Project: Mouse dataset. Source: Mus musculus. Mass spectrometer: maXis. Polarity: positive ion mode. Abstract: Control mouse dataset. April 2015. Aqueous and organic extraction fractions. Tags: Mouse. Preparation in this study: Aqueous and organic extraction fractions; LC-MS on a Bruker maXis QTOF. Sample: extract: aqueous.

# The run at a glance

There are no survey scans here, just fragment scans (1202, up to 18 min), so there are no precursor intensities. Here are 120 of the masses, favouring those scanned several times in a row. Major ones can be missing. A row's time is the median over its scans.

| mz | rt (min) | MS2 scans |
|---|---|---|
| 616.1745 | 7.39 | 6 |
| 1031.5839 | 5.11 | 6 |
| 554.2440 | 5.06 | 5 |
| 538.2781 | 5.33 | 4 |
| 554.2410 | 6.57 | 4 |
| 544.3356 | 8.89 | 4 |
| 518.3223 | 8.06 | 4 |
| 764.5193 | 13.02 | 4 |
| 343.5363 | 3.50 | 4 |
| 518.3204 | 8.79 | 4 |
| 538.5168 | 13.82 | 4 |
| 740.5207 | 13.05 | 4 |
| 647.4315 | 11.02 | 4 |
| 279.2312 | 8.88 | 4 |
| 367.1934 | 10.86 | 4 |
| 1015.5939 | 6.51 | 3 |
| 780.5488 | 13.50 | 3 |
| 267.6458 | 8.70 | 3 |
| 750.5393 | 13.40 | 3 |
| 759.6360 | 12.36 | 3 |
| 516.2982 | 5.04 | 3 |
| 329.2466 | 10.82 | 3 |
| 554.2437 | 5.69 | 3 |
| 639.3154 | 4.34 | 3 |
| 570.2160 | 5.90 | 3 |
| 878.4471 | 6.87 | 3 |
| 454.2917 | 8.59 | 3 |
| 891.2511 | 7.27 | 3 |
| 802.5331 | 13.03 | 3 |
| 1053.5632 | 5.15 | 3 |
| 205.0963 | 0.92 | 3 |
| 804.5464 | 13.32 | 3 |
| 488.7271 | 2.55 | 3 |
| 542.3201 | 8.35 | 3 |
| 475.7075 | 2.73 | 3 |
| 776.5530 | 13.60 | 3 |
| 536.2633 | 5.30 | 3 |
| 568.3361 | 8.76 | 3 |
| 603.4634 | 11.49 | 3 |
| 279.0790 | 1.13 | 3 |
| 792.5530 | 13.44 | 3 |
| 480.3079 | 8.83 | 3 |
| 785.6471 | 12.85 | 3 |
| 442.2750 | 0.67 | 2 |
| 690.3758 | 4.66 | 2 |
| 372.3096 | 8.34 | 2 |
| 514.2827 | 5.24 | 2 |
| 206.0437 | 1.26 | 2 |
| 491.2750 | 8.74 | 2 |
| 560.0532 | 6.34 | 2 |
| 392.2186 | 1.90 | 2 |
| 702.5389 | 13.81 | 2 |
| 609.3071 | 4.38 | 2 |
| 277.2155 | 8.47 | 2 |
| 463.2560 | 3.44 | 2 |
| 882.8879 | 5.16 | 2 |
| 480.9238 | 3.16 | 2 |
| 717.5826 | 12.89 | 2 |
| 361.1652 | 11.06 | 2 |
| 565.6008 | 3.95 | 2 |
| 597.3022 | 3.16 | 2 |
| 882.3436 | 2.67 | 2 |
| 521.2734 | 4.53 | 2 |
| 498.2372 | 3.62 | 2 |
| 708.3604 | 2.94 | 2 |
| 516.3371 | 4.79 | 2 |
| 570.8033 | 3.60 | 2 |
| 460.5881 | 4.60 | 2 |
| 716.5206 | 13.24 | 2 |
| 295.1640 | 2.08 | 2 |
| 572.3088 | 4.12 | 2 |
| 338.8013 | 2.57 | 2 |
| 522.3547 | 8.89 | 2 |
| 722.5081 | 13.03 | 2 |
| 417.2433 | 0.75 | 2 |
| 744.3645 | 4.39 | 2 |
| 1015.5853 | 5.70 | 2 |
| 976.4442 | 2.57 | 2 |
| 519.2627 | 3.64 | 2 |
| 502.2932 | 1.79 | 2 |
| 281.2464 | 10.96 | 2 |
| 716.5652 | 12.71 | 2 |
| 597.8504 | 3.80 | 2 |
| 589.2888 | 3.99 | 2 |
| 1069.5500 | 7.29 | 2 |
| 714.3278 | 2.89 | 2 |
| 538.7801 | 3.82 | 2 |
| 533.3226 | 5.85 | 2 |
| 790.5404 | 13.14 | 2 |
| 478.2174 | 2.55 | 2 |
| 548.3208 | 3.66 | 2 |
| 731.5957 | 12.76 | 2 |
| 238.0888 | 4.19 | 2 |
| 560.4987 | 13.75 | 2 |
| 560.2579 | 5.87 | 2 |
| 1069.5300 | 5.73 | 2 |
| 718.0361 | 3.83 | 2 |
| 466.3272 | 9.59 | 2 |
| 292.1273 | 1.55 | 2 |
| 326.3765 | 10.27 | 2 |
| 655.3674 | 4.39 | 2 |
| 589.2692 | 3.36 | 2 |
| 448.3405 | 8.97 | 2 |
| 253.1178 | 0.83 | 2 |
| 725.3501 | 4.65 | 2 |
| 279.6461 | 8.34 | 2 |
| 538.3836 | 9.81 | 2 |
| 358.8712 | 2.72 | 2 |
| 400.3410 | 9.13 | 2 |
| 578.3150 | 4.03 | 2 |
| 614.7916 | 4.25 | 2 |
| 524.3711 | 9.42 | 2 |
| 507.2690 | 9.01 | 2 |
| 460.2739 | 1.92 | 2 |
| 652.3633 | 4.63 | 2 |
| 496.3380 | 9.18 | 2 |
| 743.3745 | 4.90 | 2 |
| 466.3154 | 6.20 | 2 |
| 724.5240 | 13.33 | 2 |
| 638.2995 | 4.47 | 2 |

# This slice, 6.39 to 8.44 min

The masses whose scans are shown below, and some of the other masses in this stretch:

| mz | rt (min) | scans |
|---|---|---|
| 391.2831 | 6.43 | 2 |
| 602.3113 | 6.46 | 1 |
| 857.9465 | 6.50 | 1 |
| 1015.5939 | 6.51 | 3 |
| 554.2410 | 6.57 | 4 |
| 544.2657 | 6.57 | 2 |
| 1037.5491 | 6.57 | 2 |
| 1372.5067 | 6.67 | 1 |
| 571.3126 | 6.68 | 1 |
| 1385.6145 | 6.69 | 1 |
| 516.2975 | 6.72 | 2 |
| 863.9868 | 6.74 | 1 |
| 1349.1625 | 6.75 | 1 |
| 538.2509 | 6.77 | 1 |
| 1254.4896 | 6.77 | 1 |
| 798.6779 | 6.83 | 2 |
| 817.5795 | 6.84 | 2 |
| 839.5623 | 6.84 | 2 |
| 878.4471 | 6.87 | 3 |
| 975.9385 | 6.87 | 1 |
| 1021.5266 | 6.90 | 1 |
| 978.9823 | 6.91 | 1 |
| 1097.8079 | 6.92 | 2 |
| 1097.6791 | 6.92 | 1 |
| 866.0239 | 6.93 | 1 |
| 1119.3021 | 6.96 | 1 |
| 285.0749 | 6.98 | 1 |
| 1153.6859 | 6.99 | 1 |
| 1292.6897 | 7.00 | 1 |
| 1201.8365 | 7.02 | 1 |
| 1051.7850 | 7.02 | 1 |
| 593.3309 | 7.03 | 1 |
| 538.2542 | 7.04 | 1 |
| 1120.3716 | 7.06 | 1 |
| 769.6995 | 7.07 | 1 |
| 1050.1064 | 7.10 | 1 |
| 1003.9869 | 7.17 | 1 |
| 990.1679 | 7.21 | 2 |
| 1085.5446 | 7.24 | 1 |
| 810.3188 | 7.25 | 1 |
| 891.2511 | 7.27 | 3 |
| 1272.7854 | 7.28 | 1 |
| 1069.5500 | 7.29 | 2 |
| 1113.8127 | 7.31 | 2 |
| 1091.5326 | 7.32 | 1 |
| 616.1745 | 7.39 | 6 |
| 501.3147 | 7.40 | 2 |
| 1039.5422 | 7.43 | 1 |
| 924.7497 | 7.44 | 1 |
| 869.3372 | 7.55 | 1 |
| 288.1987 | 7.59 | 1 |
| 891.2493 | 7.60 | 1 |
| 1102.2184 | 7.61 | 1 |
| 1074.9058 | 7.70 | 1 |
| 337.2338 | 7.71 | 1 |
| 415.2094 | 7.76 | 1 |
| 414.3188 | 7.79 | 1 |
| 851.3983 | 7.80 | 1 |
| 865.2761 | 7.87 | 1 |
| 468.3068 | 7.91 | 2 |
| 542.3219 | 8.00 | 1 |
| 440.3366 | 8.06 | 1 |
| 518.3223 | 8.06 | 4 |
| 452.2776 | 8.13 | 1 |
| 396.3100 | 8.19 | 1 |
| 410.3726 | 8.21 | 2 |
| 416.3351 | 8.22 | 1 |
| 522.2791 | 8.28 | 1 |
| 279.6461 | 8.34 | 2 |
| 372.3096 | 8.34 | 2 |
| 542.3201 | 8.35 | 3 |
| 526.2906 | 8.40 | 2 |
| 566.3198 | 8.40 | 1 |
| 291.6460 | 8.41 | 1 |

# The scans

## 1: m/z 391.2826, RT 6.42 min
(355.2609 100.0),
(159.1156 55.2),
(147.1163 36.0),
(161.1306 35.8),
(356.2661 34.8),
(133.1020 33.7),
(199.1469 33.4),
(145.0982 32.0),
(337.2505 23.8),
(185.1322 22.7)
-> Composition C24H39O4+; not identified further. Estimated probability 1.00. Class: Steroids and steroid derivatives.
Peak formulas, by exact mass:
  355.2609 C24H35O2+
  337.2505 C24H33O+
  199.1469 C15H19+
  185.1322 C14H17+
  161.1306 C12H17+
  159.1156 C12H15+
  147.1163 C11H15+
  133.1020 C10H13+

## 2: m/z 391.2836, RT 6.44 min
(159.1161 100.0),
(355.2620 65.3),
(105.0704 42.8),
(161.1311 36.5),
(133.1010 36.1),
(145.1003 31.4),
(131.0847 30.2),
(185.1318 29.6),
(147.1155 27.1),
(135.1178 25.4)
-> Likely formula C24H38O4 ([M+H]+, ion C24H39O4+). Estimated probability 0.80. Class: Steroids and steroid derivatives.
Peak formulas, by exact mass:
  355.2620 C24H35O2+
  185.1318 C14H17+
  161.1311 C12H17+
  159.1161 C12H15+
  147.1155 C11H15+
  145.1003 C11H13+
  133.1010 C10H13+
  131.0847 C10H11+
  105.0704 C8H9+
Structure candidates, most likely first:
  CC(CCC(=O)O)C1CCC2C3CC(=O)C4CC(O)CCC4(C)C3CCC12C as [M+H]+, p=0.16
  3beta,7beta-Dihydroxychol-5-en-24-oic Acid, CC(CCC(=O)O)C1CCC2C3C(O)C=C4CC(O)CCC4(C)C3CCC12C as [M+H]+, p=0.06
  Muricholic acid, CC(CCC(=O)O)C1CCC2C3C(O)C(O)C4CC(O)CCC4(C)C3CCC12C as [M+H-H2O]+, p=0.04
  12alpha-hydroxy-3-oxo-5beta-cholan-24-oate, CC(CCC(=O)O)C1CCC2C3CCC4CC(=O)CCC4(C)C3CC(O)C12C as [M+H]+, p=0.04
  something else, p=0.70

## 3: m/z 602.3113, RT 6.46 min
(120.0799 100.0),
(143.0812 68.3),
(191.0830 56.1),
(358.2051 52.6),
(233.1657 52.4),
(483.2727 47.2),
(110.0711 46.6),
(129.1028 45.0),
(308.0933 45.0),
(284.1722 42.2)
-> Ion formula probably C28H48N3O9S+. This scan alone may not settle the call. Estimated probability 0.73.
Peak formulas, by exact mass:
  143.0812 C6H11N2O2+
  110.0711 C5H8N3+

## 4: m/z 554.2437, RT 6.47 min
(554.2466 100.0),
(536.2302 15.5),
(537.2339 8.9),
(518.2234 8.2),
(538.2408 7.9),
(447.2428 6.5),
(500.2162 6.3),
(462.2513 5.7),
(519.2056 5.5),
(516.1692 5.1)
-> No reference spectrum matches. Tentative formulas, best first: C27H42NO7P2+ 0.86. If right, neutral C27H41NO7P2, [M+H]+. Assuming C27H42NO7P2+: assigned product ions: 536.2302 C27H40NO6P2+, 519.2056 C27H37O6P2+. Losses from the precursor: H2O to 536.2302, H2O + NH3 to 519.2056, 2 H2O to 518.2234.

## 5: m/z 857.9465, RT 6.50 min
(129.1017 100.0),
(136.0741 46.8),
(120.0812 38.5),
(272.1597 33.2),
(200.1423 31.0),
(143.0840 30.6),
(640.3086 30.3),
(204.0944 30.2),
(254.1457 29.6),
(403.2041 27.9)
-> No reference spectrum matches. Formula: undetermined.

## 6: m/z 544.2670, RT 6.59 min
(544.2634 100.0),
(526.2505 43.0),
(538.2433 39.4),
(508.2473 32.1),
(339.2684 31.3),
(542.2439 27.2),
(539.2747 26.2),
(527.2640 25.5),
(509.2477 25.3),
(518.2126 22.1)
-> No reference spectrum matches. Formula: undetermined. Losses from the precursor: 2 H2O to 508.2473.

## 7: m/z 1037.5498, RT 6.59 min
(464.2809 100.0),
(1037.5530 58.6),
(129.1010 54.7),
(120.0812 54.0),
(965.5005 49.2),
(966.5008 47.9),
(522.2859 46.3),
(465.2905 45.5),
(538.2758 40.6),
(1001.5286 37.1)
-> Composition C52H90KN2O12S2+; not identified further. Another ion of the same compound would help confirm this. Estimated probability 0.90.
Peak formulas, by exact mass:
  1037.5530 C52H90KN2O12S2+ precursor
  1001.5286 C52H86KN2O10S2+
  966.5008 C52H81KNO9S2+
  965.5005 C48H82KN2O11S2+

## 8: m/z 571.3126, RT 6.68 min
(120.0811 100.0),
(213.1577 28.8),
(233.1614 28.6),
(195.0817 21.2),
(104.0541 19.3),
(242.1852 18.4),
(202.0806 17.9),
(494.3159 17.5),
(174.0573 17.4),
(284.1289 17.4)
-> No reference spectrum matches. Formula: undetermined.

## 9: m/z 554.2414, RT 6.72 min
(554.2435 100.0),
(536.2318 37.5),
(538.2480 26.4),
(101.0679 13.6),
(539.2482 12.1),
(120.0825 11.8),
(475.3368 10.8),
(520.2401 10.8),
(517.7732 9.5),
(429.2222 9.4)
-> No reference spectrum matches. Formula: undetermined. Losses from the precursor: H2O to 536.2318.

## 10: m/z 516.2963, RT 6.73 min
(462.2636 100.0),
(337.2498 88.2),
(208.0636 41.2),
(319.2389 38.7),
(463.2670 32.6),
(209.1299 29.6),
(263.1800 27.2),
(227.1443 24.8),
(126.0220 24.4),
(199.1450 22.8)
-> C26H45NO7S, [M+H]+: Taurocholic acid or an isomer (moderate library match). CC(CCC(=O)NCCS(=O)(=O)O)C1CCC2C3C(O)CC4CC(O)CCC4(C)C3CC(O)C12C Ambiguous: CC(CCC(=O)NCCS(=O)(=O)O)C1C(O)CC2C3C(O)CC4CC(O)CCC4(C)C3CCC21C fits too. (Steroids and steroid derivatives).
Peak formulas, by exact mass:
  462.2636 C26H40NO4S+
  337.2498 C24H33O+
  319.2389 C24H31+
  209.1299 C16H17+
  208.0636 C7H14NO4S+
  126.0220 C2H8NO3S+

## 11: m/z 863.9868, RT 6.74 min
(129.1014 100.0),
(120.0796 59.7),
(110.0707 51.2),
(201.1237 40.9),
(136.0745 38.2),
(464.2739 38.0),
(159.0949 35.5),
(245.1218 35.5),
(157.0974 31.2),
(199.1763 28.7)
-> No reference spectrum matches. Formula: undetermined.

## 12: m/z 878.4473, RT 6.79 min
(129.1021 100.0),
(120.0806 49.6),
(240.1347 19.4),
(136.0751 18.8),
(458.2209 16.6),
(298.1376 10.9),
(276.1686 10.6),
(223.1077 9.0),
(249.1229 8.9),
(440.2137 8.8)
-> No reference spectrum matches. Formula: undetermined.

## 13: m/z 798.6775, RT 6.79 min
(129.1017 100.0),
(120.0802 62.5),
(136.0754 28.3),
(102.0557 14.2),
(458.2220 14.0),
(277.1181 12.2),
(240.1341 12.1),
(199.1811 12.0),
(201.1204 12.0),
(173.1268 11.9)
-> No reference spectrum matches. Formula: undetermined. Low-mass fragments fit 102.0557 C4H8NO2+.

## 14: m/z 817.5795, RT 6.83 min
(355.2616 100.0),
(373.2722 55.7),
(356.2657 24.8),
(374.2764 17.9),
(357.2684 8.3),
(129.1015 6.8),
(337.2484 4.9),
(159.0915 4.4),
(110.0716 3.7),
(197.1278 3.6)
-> Composition C48H81O10+; not identified further. Estimated probability 1.00. Class: Steroids and steroid derivatives.
Peak formulas, by exact mass:
  373.2722 C24H37O3+
  355.2616 C24H35O2+
  337.2484 C24H33O+

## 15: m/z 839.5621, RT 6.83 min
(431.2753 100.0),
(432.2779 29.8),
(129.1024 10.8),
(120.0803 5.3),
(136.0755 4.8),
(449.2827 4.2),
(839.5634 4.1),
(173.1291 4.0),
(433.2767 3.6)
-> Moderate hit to Muricholic acid, C12CCC(C(C)CCC(=O)O)C1(C)CCC1C2C(O)C(O)C2CC(O)CCC21C; C24H40O5 as [2M+Na]+. The formula is firmer than the structure. Alternative with the same formula: 1,3,12-Trihydroxycholan-24-oic acid (CC(CCC(=O)O)C1CCC2C3CCC4CC(O)CC(O)C4(C)C3CC(O)C12C). (Steroids and steroid derivatives)

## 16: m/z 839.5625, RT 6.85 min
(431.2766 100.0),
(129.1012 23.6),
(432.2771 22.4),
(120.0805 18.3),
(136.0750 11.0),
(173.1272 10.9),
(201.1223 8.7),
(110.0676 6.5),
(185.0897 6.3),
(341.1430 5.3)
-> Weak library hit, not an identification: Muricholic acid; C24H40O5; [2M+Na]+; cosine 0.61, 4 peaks. Formula: undetermined.

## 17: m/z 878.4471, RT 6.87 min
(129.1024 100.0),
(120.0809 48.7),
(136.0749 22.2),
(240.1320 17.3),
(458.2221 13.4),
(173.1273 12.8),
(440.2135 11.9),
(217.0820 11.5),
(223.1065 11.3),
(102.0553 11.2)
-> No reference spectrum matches. Formula: undetermined. Low-mass fragments fit 102.0553 C4H8NO2+.

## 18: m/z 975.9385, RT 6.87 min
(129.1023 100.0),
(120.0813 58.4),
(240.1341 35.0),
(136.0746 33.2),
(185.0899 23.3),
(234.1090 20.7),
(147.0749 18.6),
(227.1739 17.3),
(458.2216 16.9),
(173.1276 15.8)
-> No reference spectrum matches. Formula: undetermined. Low-mass fragments fit 147.0749 C5H11N2O3+.

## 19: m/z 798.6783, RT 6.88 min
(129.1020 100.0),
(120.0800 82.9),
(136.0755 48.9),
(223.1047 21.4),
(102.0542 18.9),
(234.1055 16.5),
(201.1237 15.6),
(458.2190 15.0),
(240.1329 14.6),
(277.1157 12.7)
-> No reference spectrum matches. Formula: undetermined. Low-mass fragments fit 102.0542 C4H8NO2+.

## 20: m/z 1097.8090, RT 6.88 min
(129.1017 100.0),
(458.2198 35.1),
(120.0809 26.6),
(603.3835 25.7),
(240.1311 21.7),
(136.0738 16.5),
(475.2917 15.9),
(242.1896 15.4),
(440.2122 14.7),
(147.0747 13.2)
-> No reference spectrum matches. Formula: undetermined. Low-mass fragments fit 147.0747 C5H11N2O3+.

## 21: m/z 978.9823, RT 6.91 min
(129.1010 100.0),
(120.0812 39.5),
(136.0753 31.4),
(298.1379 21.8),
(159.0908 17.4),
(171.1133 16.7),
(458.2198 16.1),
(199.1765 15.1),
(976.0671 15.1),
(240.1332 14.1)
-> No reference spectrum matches. Formula: undetermined.

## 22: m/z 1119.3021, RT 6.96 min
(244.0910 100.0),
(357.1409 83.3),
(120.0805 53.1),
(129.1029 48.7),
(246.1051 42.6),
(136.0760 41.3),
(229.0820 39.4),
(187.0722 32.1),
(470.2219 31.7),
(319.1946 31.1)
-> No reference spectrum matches. Formula: undetermined.

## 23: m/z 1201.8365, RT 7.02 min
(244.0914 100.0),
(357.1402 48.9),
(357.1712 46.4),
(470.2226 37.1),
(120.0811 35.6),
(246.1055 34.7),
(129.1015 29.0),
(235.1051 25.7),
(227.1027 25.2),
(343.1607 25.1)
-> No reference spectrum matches. Formula: undetermined.

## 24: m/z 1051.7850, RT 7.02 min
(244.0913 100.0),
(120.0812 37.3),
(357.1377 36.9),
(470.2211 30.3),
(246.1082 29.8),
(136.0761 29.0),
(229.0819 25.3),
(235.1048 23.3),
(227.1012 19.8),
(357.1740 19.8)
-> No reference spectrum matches. Formula: undetermined. Low-mass fragments fit 136.0761 C8H10NO+. Commonly read as 136.0761 (tyrosine immonium), though other structures fit.

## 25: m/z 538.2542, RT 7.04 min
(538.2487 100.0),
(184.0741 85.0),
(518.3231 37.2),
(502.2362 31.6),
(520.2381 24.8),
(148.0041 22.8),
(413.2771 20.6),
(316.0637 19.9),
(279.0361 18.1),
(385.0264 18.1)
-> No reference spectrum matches. Formula: undetermined. Losses from the precursor: 2 H2O to 502.2362.

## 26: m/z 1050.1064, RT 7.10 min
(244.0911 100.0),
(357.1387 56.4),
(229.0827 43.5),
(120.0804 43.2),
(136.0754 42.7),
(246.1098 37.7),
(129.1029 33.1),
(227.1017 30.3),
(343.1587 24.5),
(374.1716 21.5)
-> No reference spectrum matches. Formula: undetermined.

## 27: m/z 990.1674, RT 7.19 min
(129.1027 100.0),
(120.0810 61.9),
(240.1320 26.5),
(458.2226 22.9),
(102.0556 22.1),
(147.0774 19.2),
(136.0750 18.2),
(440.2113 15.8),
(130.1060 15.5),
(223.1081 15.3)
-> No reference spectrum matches. Formula: undetermined. Low-mass fragments fit 102.0556 C4H8NO2+.

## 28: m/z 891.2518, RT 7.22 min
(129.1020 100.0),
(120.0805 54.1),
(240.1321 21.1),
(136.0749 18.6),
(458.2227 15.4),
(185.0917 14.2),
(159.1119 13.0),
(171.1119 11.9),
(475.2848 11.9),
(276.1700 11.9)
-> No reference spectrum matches. Formula: undetermined.

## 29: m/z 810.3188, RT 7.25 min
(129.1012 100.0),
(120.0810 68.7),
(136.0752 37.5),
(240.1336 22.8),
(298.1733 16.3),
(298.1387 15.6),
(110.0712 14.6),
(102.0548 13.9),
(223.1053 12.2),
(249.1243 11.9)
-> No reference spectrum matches. Formula: undetermined. Low-mass fragments fit 102.0548 C4H8NO2+.

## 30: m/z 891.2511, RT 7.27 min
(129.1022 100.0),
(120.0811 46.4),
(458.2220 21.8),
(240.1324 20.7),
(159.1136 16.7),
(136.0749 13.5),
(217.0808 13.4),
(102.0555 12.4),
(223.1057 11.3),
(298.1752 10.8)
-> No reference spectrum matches. Formula: undetermined. Low-mass fragments fit 102.0555 C4H8NO2+.

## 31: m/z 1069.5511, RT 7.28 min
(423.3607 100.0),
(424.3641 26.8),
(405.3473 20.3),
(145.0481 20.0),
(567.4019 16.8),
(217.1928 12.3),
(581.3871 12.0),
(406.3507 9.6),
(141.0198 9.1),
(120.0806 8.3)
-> Tentatively Soyasaponin bg, CC1=C(O)C(=O)CC(OC2CC(C)(C)CC3C4=CCC5C6(C)CCC(OC7OC(C(=O)O)C(O)C(O)C7OC7OC(CO)C(O)C(O)C7OC7OC(C)C(O)C(O)C7O)C(C)(CO)C6CCC5(C)C4(C)CCC23C)O1 or a related isomer (C54H84O21, [M+H]+). Estimated probability 0.68.
Peak formulas, by exact mass:
  423.3607 C30H47O+
  405.3473 C30H45+
  217.1928 C16H25+
  145.0481 C6H9O4+

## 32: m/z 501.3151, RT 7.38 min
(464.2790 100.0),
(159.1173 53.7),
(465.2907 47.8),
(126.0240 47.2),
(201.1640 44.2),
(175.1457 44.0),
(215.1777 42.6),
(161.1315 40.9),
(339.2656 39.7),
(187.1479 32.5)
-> Composition C30H45O6+; not identified further. This scan alone may not settle the call. Estimated probability 0.94.
Peak formulas, by exact mass:
  339.2656 C24H35O+
  215.1777 C16H23+
  201.1640 C15H21+
  187.1479 C14H19+
  175.1457 C13H19+
  161.1315 C12H17+
  159.1173 C12H15+

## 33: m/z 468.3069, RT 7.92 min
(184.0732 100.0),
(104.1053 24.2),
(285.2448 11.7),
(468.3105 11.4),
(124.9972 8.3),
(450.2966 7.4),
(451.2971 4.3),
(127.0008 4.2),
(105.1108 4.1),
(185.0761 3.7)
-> Fragments are those of a lysophosphatidylcholine. Mass fits LPC 14:0, C22H46NO7P, as [M+H]+.
Peak formulas, by exact mass:
  468.3105 C22H47NO7P+ precursor
  450.2966 C22H45NO6P+
  127.0008 C5H3O4+
  104.1053 C5H14NO+

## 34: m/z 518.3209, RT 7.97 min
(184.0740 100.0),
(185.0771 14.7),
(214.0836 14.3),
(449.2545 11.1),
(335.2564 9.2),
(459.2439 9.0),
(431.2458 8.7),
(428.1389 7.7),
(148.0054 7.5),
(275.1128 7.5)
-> Composition C26H49NO7P+; not identified further. Estimated probability 0.90. Class: Glycerophospholipids.
Peak formulas, by exact mass:
  335.2564 C21H35O3+

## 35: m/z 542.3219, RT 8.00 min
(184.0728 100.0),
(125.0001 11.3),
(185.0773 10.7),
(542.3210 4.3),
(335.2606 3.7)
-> Likely the lipid LPC 20:5 (C28H48NO7P, [M+H]+). Estimated probability 0.80.
Peak formulas, by exact mass:
  542.3210 C28H49NO7P+ precursor
  184.0728 C5H15NO4P+
  125.0001 C2H6O4P+

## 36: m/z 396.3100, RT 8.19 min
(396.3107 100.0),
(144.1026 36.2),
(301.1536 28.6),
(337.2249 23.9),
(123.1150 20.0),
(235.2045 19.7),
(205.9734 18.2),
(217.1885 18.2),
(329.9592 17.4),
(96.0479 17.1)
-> Ion formula probably C23H42NO4+. Much of the strong signal is not assigned to this ion.

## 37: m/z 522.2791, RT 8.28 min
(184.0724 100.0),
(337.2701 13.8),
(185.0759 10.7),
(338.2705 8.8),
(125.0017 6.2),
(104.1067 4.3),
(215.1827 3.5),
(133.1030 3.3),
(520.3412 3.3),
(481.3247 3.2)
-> Ion formula probably C24H45NO9P+. This scan alone may not settle the call. Estimated probability 0.76.
Peak formulas, by exact mass:
  338.2705 C20H36NO3+
  337.2701 C21H37O3+
  184.0724 C5H15NO4P+
  104.1067 C5H14NO+

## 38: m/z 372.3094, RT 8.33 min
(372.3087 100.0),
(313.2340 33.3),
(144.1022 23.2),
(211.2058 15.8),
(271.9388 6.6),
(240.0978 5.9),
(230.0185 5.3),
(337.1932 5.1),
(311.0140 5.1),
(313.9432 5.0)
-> Composition C21H42NO4+; not identified further. Estimated probability 0.96. Class: Fatty Acyls.
Peak formulas, by exact mass:
  372.3087 C21H42NO4+ precursor
  313.2340 C18H33O4+
  211.2058 C14H27O+
  144.1022 C7H14NO2+

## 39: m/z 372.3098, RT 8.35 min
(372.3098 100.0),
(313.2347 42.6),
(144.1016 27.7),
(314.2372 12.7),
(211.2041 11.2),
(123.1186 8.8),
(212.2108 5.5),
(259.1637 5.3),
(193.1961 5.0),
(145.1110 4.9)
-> Composition C21H42NO4+; not identified further. Estimated probability 0.96. Class: Fatty Acyls.
Peak formulas, by exact mass:
  372.3098 C21H42NO4+ precursor
  313.2347 C18H33O4+
  211.2041 C14H27O+
  193.1961 C14H25+
  144.1016 C7H14NO2+

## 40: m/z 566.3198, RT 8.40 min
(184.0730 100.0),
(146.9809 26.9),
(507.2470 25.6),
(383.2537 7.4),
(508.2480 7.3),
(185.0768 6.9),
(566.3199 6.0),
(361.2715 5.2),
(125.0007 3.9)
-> Composition C28H50NNaO7P+; not identified further. Estimated probability 1.00. Class: Glycerophospholipids.
Peak formulas, by exact mass:
  566.3199 C28H50NNaO7P+ precursor
  507.2470 C25H41NaO7P+
  146.9809 C2H5NaO4P+

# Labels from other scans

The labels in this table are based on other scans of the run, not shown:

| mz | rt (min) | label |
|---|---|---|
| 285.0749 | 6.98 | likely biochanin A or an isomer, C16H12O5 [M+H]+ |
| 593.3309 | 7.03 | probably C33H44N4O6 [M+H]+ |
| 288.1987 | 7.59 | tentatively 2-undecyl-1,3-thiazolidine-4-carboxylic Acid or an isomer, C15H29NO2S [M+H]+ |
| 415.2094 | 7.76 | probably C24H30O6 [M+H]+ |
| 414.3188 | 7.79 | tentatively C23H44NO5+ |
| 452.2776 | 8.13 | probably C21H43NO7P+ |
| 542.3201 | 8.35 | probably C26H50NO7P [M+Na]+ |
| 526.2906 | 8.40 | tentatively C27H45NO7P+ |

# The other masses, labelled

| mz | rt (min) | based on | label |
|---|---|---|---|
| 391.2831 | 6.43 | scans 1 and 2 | probably C24H38O4 [M+H]+ |
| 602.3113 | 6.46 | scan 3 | tentatively C28H48N3O9S+ |
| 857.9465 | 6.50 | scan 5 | unassigned |
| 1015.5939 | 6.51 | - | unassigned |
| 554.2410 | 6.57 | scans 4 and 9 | unassigned |
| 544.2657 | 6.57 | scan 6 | unassigned |
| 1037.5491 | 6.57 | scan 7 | probably C52H90KN2O12S2+ |
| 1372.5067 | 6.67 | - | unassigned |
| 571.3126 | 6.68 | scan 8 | unassigned |
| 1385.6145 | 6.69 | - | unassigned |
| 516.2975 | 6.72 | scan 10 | tentatively Taurocholic acid or an isomer, C26H45NO7S [M+H]+ |
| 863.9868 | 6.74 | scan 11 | unassigned |
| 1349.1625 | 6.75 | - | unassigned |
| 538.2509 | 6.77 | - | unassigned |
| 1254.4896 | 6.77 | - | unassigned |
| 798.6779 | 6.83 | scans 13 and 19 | unassigned |
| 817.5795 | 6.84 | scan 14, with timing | probably [2M+H]+ of the molecule that gives 839.5623 (tentatively Muricholic acid or an isomer) |
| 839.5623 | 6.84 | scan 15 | tentatively Muricholic acid or an isomer, C24H40O5 [2M+Na]+ |
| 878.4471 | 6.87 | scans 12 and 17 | unassigned |
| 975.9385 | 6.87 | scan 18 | unassigned |
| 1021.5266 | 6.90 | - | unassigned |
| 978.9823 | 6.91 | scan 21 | unassigned |
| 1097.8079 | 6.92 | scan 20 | unassigned |
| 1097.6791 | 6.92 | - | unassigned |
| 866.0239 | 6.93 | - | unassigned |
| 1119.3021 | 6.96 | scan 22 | unassigned |
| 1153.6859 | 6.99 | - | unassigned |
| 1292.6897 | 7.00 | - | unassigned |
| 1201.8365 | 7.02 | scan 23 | unassigned |
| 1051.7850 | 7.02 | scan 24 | unassigned |
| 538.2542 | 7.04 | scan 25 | unassigned |
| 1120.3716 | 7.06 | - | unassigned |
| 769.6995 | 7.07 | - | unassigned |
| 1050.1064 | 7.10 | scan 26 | unassigned |
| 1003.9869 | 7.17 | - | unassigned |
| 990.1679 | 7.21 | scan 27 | unassigned |
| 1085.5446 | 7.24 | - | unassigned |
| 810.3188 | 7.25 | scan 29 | unassigned |
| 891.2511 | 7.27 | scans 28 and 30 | unassigned |
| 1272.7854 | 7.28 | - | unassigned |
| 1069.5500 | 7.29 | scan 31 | tentatively Soyasaponin bg or an isomer, C54H84O21 [M+H]+ |
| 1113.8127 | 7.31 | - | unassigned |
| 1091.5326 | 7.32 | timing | probably [M+Na]+ of the molecule that gives 1069.5500 (tentatively Soyasaponin bg or an isomer) |
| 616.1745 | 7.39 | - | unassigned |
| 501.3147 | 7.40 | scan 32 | probably C30H45O6+ |
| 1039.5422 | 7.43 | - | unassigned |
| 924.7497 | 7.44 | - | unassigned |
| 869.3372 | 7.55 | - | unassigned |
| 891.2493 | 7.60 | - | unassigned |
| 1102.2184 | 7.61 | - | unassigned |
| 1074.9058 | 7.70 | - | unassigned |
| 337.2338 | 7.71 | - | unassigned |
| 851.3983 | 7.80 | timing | probably [2M+Na]+ of the molecule that gives 415.2094 (C24H30O6) |
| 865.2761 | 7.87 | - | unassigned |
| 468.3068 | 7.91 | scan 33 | LPC 14:0, C22H46NO7P [M+H]+ |
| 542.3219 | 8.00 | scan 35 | likely LPC 20:5, C28H48NO7P [M+H]+ |
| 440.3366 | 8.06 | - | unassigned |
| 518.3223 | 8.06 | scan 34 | C26H49NO7P+ |
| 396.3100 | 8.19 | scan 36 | tentatively C23H42NO4+ (the spectrum may be mixed) |
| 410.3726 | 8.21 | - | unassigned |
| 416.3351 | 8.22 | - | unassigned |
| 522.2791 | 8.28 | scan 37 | tentatively C24H45NO9P+ |
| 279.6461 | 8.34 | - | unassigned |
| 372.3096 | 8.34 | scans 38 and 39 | C21H42NO4+ |
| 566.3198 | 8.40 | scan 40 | C28H50NNaO7P+ |
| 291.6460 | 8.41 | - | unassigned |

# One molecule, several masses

- At 6.84 min, 2 masses probably come from one molecule, tentatively Muricholic acid or an isomer (C24H40O5): 839.5623 [2M+Na]+ and 817.5795 [2M+H]+.
- At 7.29 min, 2 masses probably come from one molecule, tentatively Soyasaponin bg or an isomer (C54H84O21): 1069.5500 [M+H]+ and 1091.5326 [M+Na]+.
- At 7.76 min, 2 masses probably come from one molecule, C24H30O6: 415.2094 [M+H]+ and 851.3983 [2M+Na]+.